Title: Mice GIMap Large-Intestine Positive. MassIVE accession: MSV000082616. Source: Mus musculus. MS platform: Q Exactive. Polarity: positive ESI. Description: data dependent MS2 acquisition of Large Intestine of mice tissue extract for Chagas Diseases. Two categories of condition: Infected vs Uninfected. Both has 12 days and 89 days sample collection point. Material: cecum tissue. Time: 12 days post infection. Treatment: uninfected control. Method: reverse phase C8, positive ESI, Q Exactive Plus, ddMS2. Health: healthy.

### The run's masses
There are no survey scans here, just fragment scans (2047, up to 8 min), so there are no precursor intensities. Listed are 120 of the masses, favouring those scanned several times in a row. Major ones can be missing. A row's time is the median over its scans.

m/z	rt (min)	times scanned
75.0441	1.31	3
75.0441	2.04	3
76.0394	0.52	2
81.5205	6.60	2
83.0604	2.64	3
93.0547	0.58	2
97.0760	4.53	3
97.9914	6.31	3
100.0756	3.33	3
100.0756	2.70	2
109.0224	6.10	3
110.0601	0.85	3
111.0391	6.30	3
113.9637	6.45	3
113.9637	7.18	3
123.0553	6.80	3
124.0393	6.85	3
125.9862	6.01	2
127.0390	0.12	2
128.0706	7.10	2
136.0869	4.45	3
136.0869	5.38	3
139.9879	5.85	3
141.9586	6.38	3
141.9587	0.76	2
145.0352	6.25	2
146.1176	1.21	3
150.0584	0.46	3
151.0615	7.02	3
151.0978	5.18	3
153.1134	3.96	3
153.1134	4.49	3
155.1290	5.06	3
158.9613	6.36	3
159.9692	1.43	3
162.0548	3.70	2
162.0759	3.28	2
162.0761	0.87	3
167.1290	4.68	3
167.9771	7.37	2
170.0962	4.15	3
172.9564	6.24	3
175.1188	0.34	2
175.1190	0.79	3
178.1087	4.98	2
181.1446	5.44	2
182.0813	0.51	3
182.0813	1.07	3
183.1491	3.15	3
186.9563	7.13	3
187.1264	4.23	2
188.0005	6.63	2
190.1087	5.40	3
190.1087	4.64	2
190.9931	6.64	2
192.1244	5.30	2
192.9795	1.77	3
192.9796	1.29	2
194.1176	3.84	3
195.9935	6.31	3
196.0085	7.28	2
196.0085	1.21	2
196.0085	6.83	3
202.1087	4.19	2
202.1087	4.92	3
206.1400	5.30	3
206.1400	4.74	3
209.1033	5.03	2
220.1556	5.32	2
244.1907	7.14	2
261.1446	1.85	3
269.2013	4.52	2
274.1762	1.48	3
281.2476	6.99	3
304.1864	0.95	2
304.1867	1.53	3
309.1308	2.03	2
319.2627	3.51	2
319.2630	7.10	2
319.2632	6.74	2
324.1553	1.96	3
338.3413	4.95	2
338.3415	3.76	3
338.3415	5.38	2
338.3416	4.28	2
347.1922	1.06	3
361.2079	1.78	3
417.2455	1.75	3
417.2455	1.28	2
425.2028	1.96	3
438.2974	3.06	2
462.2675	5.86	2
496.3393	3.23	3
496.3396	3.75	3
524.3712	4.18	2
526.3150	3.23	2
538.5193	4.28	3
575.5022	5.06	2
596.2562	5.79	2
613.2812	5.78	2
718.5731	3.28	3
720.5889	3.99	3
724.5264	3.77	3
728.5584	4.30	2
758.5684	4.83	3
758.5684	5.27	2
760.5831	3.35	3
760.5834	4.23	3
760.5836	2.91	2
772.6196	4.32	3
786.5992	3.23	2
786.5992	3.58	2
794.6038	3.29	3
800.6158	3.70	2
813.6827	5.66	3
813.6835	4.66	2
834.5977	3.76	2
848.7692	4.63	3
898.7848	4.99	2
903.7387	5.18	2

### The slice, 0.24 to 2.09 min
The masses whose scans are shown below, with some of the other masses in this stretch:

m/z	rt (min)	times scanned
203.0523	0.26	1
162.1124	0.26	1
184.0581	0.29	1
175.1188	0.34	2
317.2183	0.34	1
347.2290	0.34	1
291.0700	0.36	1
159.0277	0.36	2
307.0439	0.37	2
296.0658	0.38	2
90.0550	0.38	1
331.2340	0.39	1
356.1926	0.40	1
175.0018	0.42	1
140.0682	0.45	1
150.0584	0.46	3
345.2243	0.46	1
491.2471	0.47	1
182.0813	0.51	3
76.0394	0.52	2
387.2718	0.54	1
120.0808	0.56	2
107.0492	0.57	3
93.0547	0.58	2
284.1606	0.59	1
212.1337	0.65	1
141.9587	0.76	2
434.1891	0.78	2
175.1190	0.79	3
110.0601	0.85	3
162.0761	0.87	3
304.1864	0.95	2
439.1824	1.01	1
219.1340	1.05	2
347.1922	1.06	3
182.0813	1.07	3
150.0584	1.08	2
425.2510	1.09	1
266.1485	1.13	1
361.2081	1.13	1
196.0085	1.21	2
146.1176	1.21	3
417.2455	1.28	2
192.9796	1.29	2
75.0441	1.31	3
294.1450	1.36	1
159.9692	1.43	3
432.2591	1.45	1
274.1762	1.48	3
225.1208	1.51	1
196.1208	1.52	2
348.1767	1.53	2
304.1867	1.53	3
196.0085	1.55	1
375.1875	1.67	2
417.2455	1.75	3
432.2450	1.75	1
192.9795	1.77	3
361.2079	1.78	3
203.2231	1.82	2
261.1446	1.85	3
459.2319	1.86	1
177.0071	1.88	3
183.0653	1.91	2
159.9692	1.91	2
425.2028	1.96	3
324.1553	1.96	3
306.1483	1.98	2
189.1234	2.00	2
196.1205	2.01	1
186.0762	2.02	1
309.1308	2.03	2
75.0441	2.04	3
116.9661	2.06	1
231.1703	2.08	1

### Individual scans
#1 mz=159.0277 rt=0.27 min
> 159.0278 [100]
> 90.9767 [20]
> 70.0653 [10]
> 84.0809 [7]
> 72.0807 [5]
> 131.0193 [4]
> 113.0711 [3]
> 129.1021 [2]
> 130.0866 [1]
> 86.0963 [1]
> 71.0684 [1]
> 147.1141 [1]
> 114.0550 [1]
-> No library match. Formula: undetermined.

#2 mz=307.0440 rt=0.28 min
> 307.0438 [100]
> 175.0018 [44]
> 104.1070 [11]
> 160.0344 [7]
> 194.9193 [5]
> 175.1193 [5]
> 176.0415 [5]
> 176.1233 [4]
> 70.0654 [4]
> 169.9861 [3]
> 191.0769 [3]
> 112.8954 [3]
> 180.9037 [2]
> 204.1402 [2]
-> [M+K]+ of C10H12N4O5; best candidate, uncertain: Inosine, O=c1nc[nH]c2c1ncn2C1OC(CO)C(O)C1O. Another ion of the same compound would help confirm this. (p = 0.63).
Peak assignments: m/z 70.0654 C4H8N+ | m/z 160.0344 C4H6N3O4+ | m/z 169.9861 C4H5KNO4+ | m/z 175.0018 C5H4KN4O+ | m/z 307.0438 precursor

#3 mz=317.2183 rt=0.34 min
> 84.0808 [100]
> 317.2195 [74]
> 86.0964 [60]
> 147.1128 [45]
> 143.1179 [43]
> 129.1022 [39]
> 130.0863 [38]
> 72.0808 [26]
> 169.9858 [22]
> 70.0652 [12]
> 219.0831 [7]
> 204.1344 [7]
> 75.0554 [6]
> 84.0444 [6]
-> C14H29N4O4+; most likely C14H28N4O4 as [M+H]+. No structure assigned. (p = 0.98). Likely class: Polypeptides.
Ranked candidates for C14H28N4O4 [M+H]+: 0.09 leucylglycyllysine, CC(C)CC(N)C(=O)NCC(=O)NC(CCCCN)C(=O)O | 0.07 isoleucylglycyllysine, CCC(C)C(N)C(=O)NCC(=O)NC(CCCCN)C(=O)O | 0.04 glycylisoleucyllysine, CCC(C)C(NC(=O)CN)C(=O)NC(CCCCN)C(=O)O | 0.80 something else
Peak assignments: m/z 70.0652 C4H8N+ | m/z 72.0808 C4H10N+ | m/z 75.0554 C2H7N2O+ | m/z 84.0444 C4H6NO+ | m/z 84.0808 C5H10N+ | m/z 86.0964 C5H12N+ | m/z 129.1022 C6H13N2O+ | m/z 130.0863 C6H12NO2+ | m/z 143.1179 C7H15N2O+ | m/z 147.1128 C6H15N2O2+ | m/z 204.1344 C8H18N3O3+ | m/z 317.2195 precursor

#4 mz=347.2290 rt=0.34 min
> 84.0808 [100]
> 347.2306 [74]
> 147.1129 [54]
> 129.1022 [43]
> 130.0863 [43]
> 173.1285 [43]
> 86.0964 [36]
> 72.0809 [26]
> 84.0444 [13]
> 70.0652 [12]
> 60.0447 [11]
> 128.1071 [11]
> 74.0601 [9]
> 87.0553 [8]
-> C15H31N4O5+; most likely C15H30N4O5 as [M+H]+. No structure assigned. (p = 0.98). Likely class: Polypeptides.
Ranked candidates for C15H30N4O5 [M+H]+: 0.13 isoleucylseryllysine, CCC(C)C(N)C(=O)NC(CO)C(=O)NC(CCCCN)C(=O)O | 0.09 Leu-Ser-Lys, CC(C)CC(N)C(=O)NC(CO)C(=O)NC(CCCCN)C(=O)O | 0.06 serylisoleucyllysine, CCC(C)C(NC(=O)C(N)CO)C(=O)NC(CCCCN)C(=O)O | 0.05 serylleucyllysine, CC(C)CC(NC(=O)C(N)CO)C(=O)NC(CCCCN)C(=O)O | 0.67 something else
Peak assignments: m/z 60.0447 C2H6NO+ | m/z 70.0652 C4H8N+ | m/z 72.0809 C4H10N+ | m/z 74.0601 C3H8NO+ | m/z 84.0444 C4H6NO+ | m/z 84.0808 C5H10N+ | m/z 86.0964 C5H12N+ | m/z 87.0553 C3H7N2O+ | m/z 128.1071 C7H14NO+ | m/z 129.1022 C6H13N2O+ | m/z 130.0863 C6H12NO2+ | m/z 147.1129 C6H15N2O2+ | m/z 173.1285 C8H17N2O2+ | m/z 347.2306 precursor

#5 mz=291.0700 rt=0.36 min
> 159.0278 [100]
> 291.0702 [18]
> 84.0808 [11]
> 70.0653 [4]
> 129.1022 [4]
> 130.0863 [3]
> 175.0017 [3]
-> Elutes with scan 2, and together they fit one molecule, C10H12N4O5, as [M+K]+ there and [M+Na]+ here. Likely Inosine, O=c1nc[nH]c2c1ncn2C1OC(CO)C(O)C1O (C10H12N4O5, [M+Na]+). (p = 0.82). Likely class: Purine nucleosides.
Ranked candidates for C10H12N4O5 [M+Na]+: 0.82 Inosine, O=c1nc[nH]c2c1ncn2C1OC(CO)C(O)C1O | 0.18 something else
Peak assignments: m/z 84.0808 C5H10N+ | m/z 159.0278 C5H4N4NaO+ | m/z 291.0702 precursor

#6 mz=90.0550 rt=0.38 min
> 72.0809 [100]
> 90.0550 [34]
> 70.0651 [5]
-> Ion formula C3H8NO2+; adduct and structure open. Much of the strong signal is not assigned to this ion.

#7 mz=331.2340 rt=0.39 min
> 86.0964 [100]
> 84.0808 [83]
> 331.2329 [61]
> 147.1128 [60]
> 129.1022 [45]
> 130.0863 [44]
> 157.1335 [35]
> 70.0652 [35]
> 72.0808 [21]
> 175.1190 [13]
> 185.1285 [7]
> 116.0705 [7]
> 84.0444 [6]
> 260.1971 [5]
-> [M+H]+ of C15H30N4O4; a weak lead is alanylisoleucyllysine, CCC(C)C(NC(=O)C(C)N)C(=O)NC(CCCCN)C(=O)O or something close to it. (p = 0.51). Likely class: Polypeptides.
Ranked candidates for C15H30N4O4 [M+H]+: 0.08 alanylisoleucyllysine, CCC(C)C(NC(=O)C(C)N)C(=O)NC(CCCCN)C(=O)O | 0.06 alanylleucyllysine, CC(C)CC(NC(=O)C(C)N)C(=O)NC(CCCCN)C(=O)O | 0.86 something else
Peak assignments: m/z 70.0652 C4H8N+ | m/z 72.0808 C4H10N+ | m/z 84.0444 C4H6NO+ | m/z 84.0808 C5H10N+ | m/z 86.0964 C5H12N+ | m/z 116.0705 C5H10NO2+ | m/z 129.1022 C6H13N2O+ | m/z 130.0863 C6H12NO2+ | m/z 147.1128 C6H15N2O2+ | m/z 157.1335 C8H17N2O+ | m/z 175.1190 C6H15N4O2+ | m/z 185.1285 C9H17N2O2+ | m/z 260.1971 C12H26N3O3+ | m/z 331.2329 precursor

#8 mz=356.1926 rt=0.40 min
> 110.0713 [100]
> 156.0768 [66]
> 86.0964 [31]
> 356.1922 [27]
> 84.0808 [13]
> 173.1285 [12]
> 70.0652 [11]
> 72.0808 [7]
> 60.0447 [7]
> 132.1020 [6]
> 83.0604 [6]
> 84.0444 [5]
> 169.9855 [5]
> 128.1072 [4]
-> [M+H]+ of C15H25N5O5; a weak lead is CC(C)CC(NC(=O)C(N)CO)C(=O)NC(Cc1cnc[nH]1)C(=O)O or something close to it. (p = 0.51).
Peak assignments: m/z 60.0447 C2H6NO+ | m/z 70.0652 C4H8N+ | m/z 72.0808 C4H10N+ | m/z 83.0604 C4H7N2+ | m/z 84.0444 C4H6NO+ | m/z 84.0808 C5H10N+ | m/z 86.0964 C5H12N+ | m/z 110.0713 C5H8N3+ | m/z 128.1072 C7H14NO+ | m/z 132.1020 C6H14NO2+ | m/z 156.0768 C6H10N3O2+ | m/z 173.1285 C8H17N2O2+ | m/z 356.1922 precursor

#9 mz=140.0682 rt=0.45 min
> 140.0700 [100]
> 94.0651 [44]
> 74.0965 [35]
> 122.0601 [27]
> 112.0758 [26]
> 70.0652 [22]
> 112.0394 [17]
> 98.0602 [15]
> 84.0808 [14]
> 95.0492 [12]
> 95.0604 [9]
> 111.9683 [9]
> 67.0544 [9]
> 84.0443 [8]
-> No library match. Formula: undetermined. By mass alone: 98.0602 C5H8NO+, 95.0604 C5H7N2+, 84.0808 C5H10N+, 84.0443 C4H6NO+, 70.0652 C4H8N+.

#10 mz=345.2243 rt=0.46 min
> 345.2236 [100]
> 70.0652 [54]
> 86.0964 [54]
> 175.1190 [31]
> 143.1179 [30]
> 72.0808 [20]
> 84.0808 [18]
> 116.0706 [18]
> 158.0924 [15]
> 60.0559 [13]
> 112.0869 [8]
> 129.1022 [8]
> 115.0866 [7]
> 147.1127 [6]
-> [M+H]+ of C14H28N6O4; a weak lead is Gly-Ile-Arg, CCC(C)C(NC(=O)CN)C(=O)NC(CCCN=C(N)N)C(=O)O or something close to it. (p = 0.52). Likely class: Polypeptides.
Peak assignments: m/z 70.0652 C4H8N+ | m/z 72.0808 C4H10N+ | m/z 84.0808 C5H10N+ | m/z 86.0964 C5H12N+ | m/z 112.0869 C5H10N3+ | m/z 115.0866 C5H11N2O+ | m/z 116.0706 C5H10NO2+ | m/z 129.1022 C6H13N2O+ | m/z 143.1179 C7H15N2O+ | m/z 147.1127 C6H15N2O2+ | m/z 158.0924 C6H12N3O2+ | m/z 175.1190 C6H15N4O2+ | m/z 345.2236 precursor

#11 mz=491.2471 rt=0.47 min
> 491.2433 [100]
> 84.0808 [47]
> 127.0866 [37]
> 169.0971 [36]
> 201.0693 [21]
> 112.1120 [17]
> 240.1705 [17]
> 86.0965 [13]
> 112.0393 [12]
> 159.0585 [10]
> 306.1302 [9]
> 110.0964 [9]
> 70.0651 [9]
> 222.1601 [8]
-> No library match. Formula candidates: C28H35N4O2S+ 0.19. By mass alone: 169.0971 C8H13N2O2+, 127.0866 C6H11N2O+, 112.1120 C7H14N+, 112.0393 C5H6NO2+, 110.0964 C7H12N+, 86.0965 C5H12N+, 84.0808 C5H10N+, 70.0651 C4H8N+.

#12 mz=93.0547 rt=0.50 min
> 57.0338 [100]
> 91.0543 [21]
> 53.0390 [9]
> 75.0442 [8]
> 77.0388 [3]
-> [M+H]+ of C3H8O3; best candidate, uncertain: Glycerol, OCC(O)CO. (p = 0.57). Likely class: Organooxygen compounds.
Ranked candidates for C3H8O3 [M+H]+: 0.57 Glycerol, OCC(O)CO | 0.43 something else
Peak assignments: m/z 57.0338 C3H5O+ | m/z 75.0442 C3H7O2+

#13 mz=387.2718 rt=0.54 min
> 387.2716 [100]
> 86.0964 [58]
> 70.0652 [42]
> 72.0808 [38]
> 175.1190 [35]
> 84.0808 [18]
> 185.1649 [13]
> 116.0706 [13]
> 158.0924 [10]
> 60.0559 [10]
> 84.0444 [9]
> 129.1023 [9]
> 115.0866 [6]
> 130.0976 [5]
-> [M+H]+ of C17H34N6O4; a weak lead is VIR, CCC(C)C(NC(=O)C(N)C(C)C)C(=O)NC(CCCN=C(N)N)C(=O)O or something close to it. (p = 0.52). Likely class: Polypeptides.
Ranked candidates for C17H34N6O4 [M+H]+: 0.18 VIR, CCC(C)C(NC(=O)C(N)C(C)C)C(=O)NC(CCCN=C(N)N)C(=O)O | 0.10 valylleucylarginine, CC(C)CC(NC(=O)C(N)C(C)C)C(=O)NC(CCCN=C(N)N)C(=O)O | 0.72 something else
Peak assignments: m/z 70.0652 C4H8N+ | m/z 72.0808 C4H10N+ | m/z 84.0444 C4H6NO+ | m/z 84.0808 C5H10N+ | m/z 86.0964 C5H12N+ | m/z 115.0866 C5H11N2O+ | m/z 116.0706 C5H10NO2+ | m/z 129.1023 C6H13N2O+ | m/z 130.0976 C5H12N3O+ | m/z 158.0924 C6H12N3O2+ | m/z 175.1190 C6H15N4O2+ | m/z 185.1649 C10H21N2O+ | m/z 387.2716 precursor

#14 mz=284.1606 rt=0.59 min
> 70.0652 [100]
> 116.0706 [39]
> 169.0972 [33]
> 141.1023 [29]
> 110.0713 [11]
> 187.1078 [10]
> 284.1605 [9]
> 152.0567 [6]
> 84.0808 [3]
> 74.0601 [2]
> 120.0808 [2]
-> Likely Pro-Ala-Pro, CC(NC(=O)C1CCCN1)C(=O)N1CCCC1C(=O)O or a close isomer (C13H21N3O4, [M+H]+). (p = 0.73).
Peak assignments: m/z 70.0652 C4H8N+ | m/z 110.0713 C5H8N3+ | m/z 116.0706 C5H10NO2+ | m/z 141.1023 C7H13N2O+ | m/z 169.0972 C8H13N2O2+ | m/z 187.1078 C8H15N2O3+ | m/z 284.1605 precursor

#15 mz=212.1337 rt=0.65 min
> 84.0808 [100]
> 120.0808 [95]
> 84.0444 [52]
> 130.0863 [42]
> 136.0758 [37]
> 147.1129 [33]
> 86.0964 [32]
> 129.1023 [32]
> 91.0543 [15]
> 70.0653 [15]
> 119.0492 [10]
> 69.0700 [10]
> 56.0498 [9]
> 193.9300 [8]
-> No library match. Formula: undetermined.

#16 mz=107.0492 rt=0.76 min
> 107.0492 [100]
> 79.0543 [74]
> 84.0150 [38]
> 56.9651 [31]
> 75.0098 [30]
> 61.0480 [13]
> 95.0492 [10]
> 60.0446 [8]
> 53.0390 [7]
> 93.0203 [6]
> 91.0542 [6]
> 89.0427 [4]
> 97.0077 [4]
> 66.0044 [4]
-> Ion formula C7H7O+; adduct and structure open.

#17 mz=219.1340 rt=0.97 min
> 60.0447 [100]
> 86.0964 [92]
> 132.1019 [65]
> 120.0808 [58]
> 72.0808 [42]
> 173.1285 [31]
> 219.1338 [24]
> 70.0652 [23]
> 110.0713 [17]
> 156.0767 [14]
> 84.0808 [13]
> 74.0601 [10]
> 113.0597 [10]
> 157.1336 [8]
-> C9H19N2O4+; most likely C9H18N2O4 as [M+H]+. No structure assigned. (p = 0.99). Likely class: Carboxylic acids and derivatives.
Peak assignments: m/z 60.0447 C2H6NO+ | m/z 70.0652 C4H8N+ | m/z 72.0808 C4H10N+ | m/z 74.0601 C3H8NO+ | m/z 84.0808 C5H10N+ | m/z 86.0964 C5H12N+ | m/z 113.0597 C6H9O2+ | m/z 120.0808 C8H10N+ | m/z 132.1019 C6H14NO2+ | m/z 157.1336 C8H17N2O+ | m/z 173.1285 C8H17N2O2+ | m/z 219.1338 precursor

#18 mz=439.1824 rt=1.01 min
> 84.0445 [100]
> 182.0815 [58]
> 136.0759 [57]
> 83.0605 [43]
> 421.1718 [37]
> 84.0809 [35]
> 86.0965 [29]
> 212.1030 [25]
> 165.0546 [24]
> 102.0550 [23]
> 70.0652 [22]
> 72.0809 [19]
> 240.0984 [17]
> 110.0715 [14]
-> [M+H]+ of C19H26N4O8; a weak lead is Gln-Glu-Tyr, NC(=O)CCC(N)C(=O)NC(CCC(=O)O)C(=O)NC(Cc1ccc(O)cc1)C(=O)O or something close to it. (p = 0.52).
Ranked candidates for C19H26N4O8 [M+H]+: 0.36 Gln-Glu-Tyr, NC(=O)CCC(N)C(=O)NC(CCC(=O)O)C(=O)NC(Cc1ccc(O)cc1)C(=O)O | 0.15 Glu-Gln-Tyr, NC(=O)CCC(NC(=O)C(N)CCC(=O)O)C(=O)NC(Cc1ccc(O)cc1)C(=O)O | 0.49 something else
Peak assignments: m/z 70.0652 C4H8N+ | m/z 72.0809 C4H10N+ | m/z 83.0605 C4H7N2+ | m/z 84.0445 C4H6NO+ | m/z 84.0809 C5H10N+ | m/z 86.0965 C5H12N+ | m/z 102.0550 C4H8NO2+ | m/z 110.0715 C5H8N3+ | m/z 136.0759 C8H10NO+ | m/z 165.0546 C9H9O3+ | m/z 182.0815 C9H12NO3+ | m/z 212.1030 C9H14N3O3+ | m/z 240.0984 C10H14N3O4+ | m/z 421.1718 C19H25N4O7+

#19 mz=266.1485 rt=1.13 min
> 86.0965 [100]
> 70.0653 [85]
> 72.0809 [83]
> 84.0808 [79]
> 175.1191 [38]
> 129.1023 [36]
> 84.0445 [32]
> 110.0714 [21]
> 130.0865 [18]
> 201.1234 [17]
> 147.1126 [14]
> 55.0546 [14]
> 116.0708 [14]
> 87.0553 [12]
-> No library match. Formula: undetermined. By mass alone: 147.1126 C6H15N2O2+, 130.0865 C6H12NO2+, 129.1023 C6H13N2O+, 116.0708 C5H10NO2+, 110.0714 C5H8N3+, 87.0553 C3H7N2O+, 86.0965 C5H12N+, 84.0808 C5H10N+, 84.0445 C4H6NO+, 72.0809 C4H10N+, 70.0653 C4H8N+, 55.0546 C4H7+.

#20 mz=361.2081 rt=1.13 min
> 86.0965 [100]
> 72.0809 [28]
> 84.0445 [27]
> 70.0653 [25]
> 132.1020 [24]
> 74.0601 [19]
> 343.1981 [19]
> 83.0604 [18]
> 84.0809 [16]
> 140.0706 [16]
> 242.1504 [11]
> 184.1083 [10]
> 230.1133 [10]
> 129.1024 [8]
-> [M+H]+ of C15H28N4O6; a weak lead is Ile-Gln-Thr, CCC(C)C(N)C(=O)NC(CCC(N)=O)C(=O)NC(C(=O)O)C(C)O or something close to it. (p = 0.51).
Ranked candidates for C15H28N4O6 [M+H]+: 0.25 Ile-Gln-Thr, CCC(C)C(N)C(=O)NC(CCC(N)=O)C(=O)NC(C(=O)O)C(C)O | 0.07 Leu-Gln-Thr, CC(C)CC(N)C(=O)NC(CCC(N)=O)C(=O)NC(C(=O)O)C(C)O | 0.68 something else
Peak assignments: m/z 70.0653 C4H8N+ | m/z 72.0809 C4H10N+ | m/z 74.0601 C3H8NO+ | m/z 83.0604 C4H7N2+ | m/z 84.0445 C4H6NO+ | m/z 84.0809 C5H10N+ | m/z 86.0965 C5H12N+ | m/z 129.1024 C6H13N2O+ | m/z 132.1020 C6H14NO2+ | m/z 140.0706 C7H10NO2+ | m/z 184.1083 C8H14N3O2+ | m/z 230.1133 C9H16N3O4+ | m/z 242.1504 C11H20N3O3+ | m/z 343.1981 C15H27N4O5+

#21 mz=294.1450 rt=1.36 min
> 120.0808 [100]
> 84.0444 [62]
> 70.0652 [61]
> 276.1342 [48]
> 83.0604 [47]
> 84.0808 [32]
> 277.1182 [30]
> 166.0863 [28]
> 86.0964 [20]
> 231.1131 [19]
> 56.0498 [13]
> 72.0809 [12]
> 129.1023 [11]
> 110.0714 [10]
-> [M+H]+ of C14H19N3O4; a weak lead is Gln-Phe, NC(=O)CCC(N)C(=O)NC(Cc1ccccc1)C(=O)O or something close to it. (p = 0.66). Likely class: Carboxylic acids and derivatives.
Peak assignments: m/z 56.0498 C3H6N+ | m/z 70.0652 C4H8N+ | m/z 72.0809 C4H10N+ | m/z 83.0604 C4H7N2+ | m/z 84.0444 C4H6NO+ | m/z 84.0808 C5H10N+ | m/z 86.0964 C5H12N+ | m/z 110.0714 C5H8N3+ | m/z 120.0808 C8H10N+ | m/z 129.1023 C6H13N2O+ | m/z 166.0863 C9H12NO2+ | m/z 231.1131 C13H15N2O2+ | m/z 276.1342 C14H18N3O3+ | m/z 277.1182 C14H17N2O4+

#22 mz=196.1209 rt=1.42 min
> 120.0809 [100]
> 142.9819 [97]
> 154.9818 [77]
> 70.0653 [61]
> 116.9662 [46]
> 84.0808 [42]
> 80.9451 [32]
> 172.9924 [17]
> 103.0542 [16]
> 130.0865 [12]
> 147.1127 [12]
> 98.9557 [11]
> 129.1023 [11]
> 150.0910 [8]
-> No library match. Formula: undetermined. By mass alone: 130.0865 C6H12NO2+, 129.1023 C6H13N2O+, 120.0809 C8H10N+.

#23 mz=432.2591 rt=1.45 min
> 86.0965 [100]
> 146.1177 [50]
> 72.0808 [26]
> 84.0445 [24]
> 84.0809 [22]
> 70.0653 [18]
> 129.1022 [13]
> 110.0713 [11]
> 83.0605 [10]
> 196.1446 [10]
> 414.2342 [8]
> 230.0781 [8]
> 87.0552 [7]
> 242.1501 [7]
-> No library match. Formula: undetermined. By mass alone: 146.1177 C7H16NO2+, 129.1022 C6H13N2O+, 110.0713 C5H8N3+, 87.0552 C3H7N2O+, 86.0965 C5H12N+, 84.0809 C5H10N+, 84.0445 C4H6NO+, 83.0605 C4H7N2+, 72.0808 C4H10N+, 70.0653 C4H8N+.

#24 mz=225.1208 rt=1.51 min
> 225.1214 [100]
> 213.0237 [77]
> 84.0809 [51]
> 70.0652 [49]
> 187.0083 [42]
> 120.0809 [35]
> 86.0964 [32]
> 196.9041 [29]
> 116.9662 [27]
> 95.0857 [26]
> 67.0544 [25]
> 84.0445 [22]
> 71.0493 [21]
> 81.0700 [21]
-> Ion formula probably C9H18N2NaO3+. Another ion of the same compound would help confirm this. (p = 0.84).
Peak assignments: m/z 67.0544 C5H7+ | m/z 70.0652 C4H8N+ | m/z 71.0493 C4H7O+ | m/z 81.0700 C6H9+ | m/z 84.0445 C4H6NO+ | m/z 84.0809 C5H10N+ | m/z 86.0964 C5H12N+ | m/z 95.0857 C7H11+ | m/z 120.0809 C8H10N+ | m/z 225.1214 precursor

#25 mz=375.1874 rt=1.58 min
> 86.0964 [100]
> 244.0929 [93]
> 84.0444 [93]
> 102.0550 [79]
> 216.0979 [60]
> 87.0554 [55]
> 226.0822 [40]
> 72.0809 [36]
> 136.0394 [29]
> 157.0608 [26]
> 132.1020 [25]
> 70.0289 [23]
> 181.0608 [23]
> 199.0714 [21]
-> [M+H]+ of C15H26N4O7; a weak lead is Asn-Glu-Ile, CCC(C)C(NC(=O)C(CCC(=O)O)NC(=O)C(N)CC(N)=O)C(=O)O or something close to it. (p = 0.52). Likely class: Polypeptides.
Ranked candidates for C15H26N4O7 [M+H]+: 0.34 Asn-Glu-Ile, CCC(C)C(NC(=O)C(CCC(=O)O)NC(=O)C(N)CC(N)=O)C(=O)O | 0.03 Asn-Glu-Leu, CC(C)CC(NC(=O)C(CCC(=O)O)NC(=O)C(N)CC(N)=O)C(=O)O | 0.63 something else
Peak assignments: m/z 70.0289 C3H4NO+ | m/z 72.0809 C4H10N+ | m/z 84.0444 C4H6NO+ | m/z 86.0964 C5H12N+ | m/z 87.0554 C3H7N2O+ | m/z 102.0550 C4H8NO2+ | m/z 132.1020 C6H14NO2+ | m/z 136.0394 C7H6NO2+ | m/z 157.0608 C6H9N2O3+ | m/z 181.0608 C8H9N2O3+ | m/z 199.0714 C8H11N2O4+ | m/z 216.0979 C8H14N3O4+ | m/z 226.0822 C9H12N3O4+ | m/z 244.0929 C9H14N3O5+

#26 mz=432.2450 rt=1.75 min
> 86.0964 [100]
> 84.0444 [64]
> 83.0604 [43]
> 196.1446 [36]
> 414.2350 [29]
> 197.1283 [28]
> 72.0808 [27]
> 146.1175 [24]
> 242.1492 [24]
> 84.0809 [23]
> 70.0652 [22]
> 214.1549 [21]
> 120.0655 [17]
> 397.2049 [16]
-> Ion formula probably C18H34N5O7+. (p = 0.69).
Peak assignments: m/z 70.0652 C4H8N+ | m/z 72.0808 C4H10N+ | m/z 83.0604 C4H7N2+ | m/z 84.0444 C4H6NO+ | m/z 84.0809 C5H10N+ | m/z 86.0964 C5H12N+ | m/z 120.0655 C4H10NO3+ | m/z 146.1175 C7H16NO2+ | m/z 196.1446 C10H18N3O+ | m/z 197.1283 C10H17N2O2+ | m/z 214.1549 C10H20N3O2+ | m/z 242.1492 C11H20N3O3+ | m/z 414.2350 C18H32N5O6+

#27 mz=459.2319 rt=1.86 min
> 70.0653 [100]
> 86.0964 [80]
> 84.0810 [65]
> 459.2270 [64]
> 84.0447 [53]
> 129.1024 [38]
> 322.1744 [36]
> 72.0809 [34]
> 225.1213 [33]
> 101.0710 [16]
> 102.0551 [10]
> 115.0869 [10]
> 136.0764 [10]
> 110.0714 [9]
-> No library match. Formula: undetermined. By mass alone: 129.1024 C6H13N2O+, 115.0869 C5H11N2O+, 110.0714 C5H8N3+, 102.0551 C4H8NO2+, 101.0710 C4H9N2O+, 86.0964 C5H12N+, 84.0810 C5H10N+, 84.0447 C4H6NO+, 72.0809 C4H10N+, 70.0653 C4H8N+.

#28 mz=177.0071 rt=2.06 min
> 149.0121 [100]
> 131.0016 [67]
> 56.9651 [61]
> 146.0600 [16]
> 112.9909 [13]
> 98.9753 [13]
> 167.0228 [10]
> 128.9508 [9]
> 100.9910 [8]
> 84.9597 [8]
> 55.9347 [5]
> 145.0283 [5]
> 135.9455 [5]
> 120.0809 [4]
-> Likely calcium adduct ion: CaC4H9O5+. (p = 0.95)

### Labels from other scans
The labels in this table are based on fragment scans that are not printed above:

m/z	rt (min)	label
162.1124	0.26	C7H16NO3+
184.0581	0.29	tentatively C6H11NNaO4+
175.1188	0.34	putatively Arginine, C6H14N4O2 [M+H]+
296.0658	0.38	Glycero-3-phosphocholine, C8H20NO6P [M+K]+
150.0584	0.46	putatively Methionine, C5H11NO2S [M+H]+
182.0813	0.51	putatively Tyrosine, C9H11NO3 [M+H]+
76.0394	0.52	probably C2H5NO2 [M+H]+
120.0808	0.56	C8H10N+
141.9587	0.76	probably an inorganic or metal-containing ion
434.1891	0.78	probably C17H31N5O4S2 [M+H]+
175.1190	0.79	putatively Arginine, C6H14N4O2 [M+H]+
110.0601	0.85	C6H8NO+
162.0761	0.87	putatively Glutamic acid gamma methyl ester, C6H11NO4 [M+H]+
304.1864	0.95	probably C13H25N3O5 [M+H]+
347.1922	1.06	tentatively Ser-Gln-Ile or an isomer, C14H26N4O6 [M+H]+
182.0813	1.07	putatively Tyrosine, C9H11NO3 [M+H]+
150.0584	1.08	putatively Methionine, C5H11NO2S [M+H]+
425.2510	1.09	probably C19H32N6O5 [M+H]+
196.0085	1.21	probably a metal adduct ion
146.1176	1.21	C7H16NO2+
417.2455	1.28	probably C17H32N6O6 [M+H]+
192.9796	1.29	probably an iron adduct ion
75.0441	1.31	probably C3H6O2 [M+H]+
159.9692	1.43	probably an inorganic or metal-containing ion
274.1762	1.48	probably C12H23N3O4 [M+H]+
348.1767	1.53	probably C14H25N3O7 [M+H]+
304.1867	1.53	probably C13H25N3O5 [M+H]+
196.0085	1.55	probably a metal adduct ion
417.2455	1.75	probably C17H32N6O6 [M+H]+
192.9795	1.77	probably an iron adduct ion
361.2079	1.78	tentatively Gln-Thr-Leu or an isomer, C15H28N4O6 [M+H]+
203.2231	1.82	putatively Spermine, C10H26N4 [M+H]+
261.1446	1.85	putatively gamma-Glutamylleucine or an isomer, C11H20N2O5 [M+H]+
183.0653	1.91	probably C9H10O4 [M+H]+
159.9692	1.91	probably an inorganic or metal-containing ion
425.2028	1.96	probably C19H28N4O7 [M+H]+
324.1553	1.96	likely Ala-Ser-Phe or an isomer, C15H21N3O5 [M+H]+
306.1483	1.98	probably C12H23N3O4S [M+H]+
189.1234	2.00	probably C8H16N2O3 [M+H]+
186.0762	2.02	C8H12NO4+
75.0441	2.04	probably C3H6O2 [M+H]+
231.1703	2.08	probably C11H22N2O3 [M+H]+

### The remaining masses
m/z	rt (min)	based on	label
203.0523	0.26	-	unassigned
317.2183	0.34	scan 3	probably C14H28N4O4 [M+H]+
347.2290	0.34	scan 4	probably C15H30N4O5 [M+H]+
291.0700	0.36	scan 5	likely Inosine, C10H12N4O5 [M+Na]+
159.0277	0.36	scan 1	unassigned
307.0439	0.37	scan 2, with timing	probably [M+K]+ of the molecule that gives 291.0700 (likely Inosine)
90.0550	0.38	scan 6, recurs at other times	probably C3H8NO2+ (the spectrum may be mixed) (perhaps background, or a peak's tail)
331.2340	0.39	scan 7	tentatively alanylisoleucyllysine or an isomer, C15H30N4O4 [M+H]+
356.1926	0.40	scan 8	tentatively CC(C)CC(NC(=O)C(N)CO)C(=O)NC(Cc1cnc[nH]1)C(=O)O or an isomer, C15H25N5O5 [M+H]+
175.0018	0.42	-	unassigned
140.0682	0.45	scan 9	unassigned
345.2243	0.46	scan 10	tentatively Gly-Ile-Arg or an isomer, C14H28N6O4 [M+H]+
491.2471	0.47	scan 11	unassigned
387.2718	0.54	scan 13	tentatively VIR or an isomer, C17H34N6O4 [M+H]+
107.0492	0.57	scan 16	probably C7H7O+
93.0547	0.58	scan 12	tentatively Glycerol, C3H8O3 [M+H]+
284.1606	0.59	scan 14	likely Pro-Ala-Pro or an isomer, C13H21N3O4 [M+H]+
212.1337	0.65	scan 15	unassigned
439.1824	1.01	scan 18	tentatively Gln-Glu-Tyr or an isomer, C19H26N4O8 [M+H]+
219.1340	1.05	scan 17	probably C9H18N2O4 [M+H]+
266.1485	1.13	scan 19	unassigned
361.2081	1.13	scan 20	tentatively Ile-Gln-Thr or an isomer, C15H28N4O6 [M+H]+
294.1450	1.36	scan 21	tentatively Gln-Phe or an isomer, C14H19N3O4 [M+H]+
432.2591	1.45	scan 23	unassigned
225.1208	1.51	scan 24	tentatively C9H18N2NaO3+
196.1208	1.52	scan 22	unassigned
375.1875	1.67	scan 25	tentatively Asn-Glu-Ile or an isomer, C15H26N4O7 [M+H]+
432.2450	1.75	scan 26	tentatively C18H34N5O7+
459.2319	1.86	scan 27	unassigned
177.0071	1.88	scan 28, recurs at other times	probably a calcium adduct ion (perhaps background, or a peak's tail)
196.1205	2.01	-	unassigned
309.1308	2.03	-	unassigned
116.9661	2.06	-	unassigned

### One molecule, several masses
- At 0.36 min, 2 masses probably come from one molecule, likely Inosine (C10H12N4O5): 291.0700 [M+Na]+ and 307.0439 [M+K]+.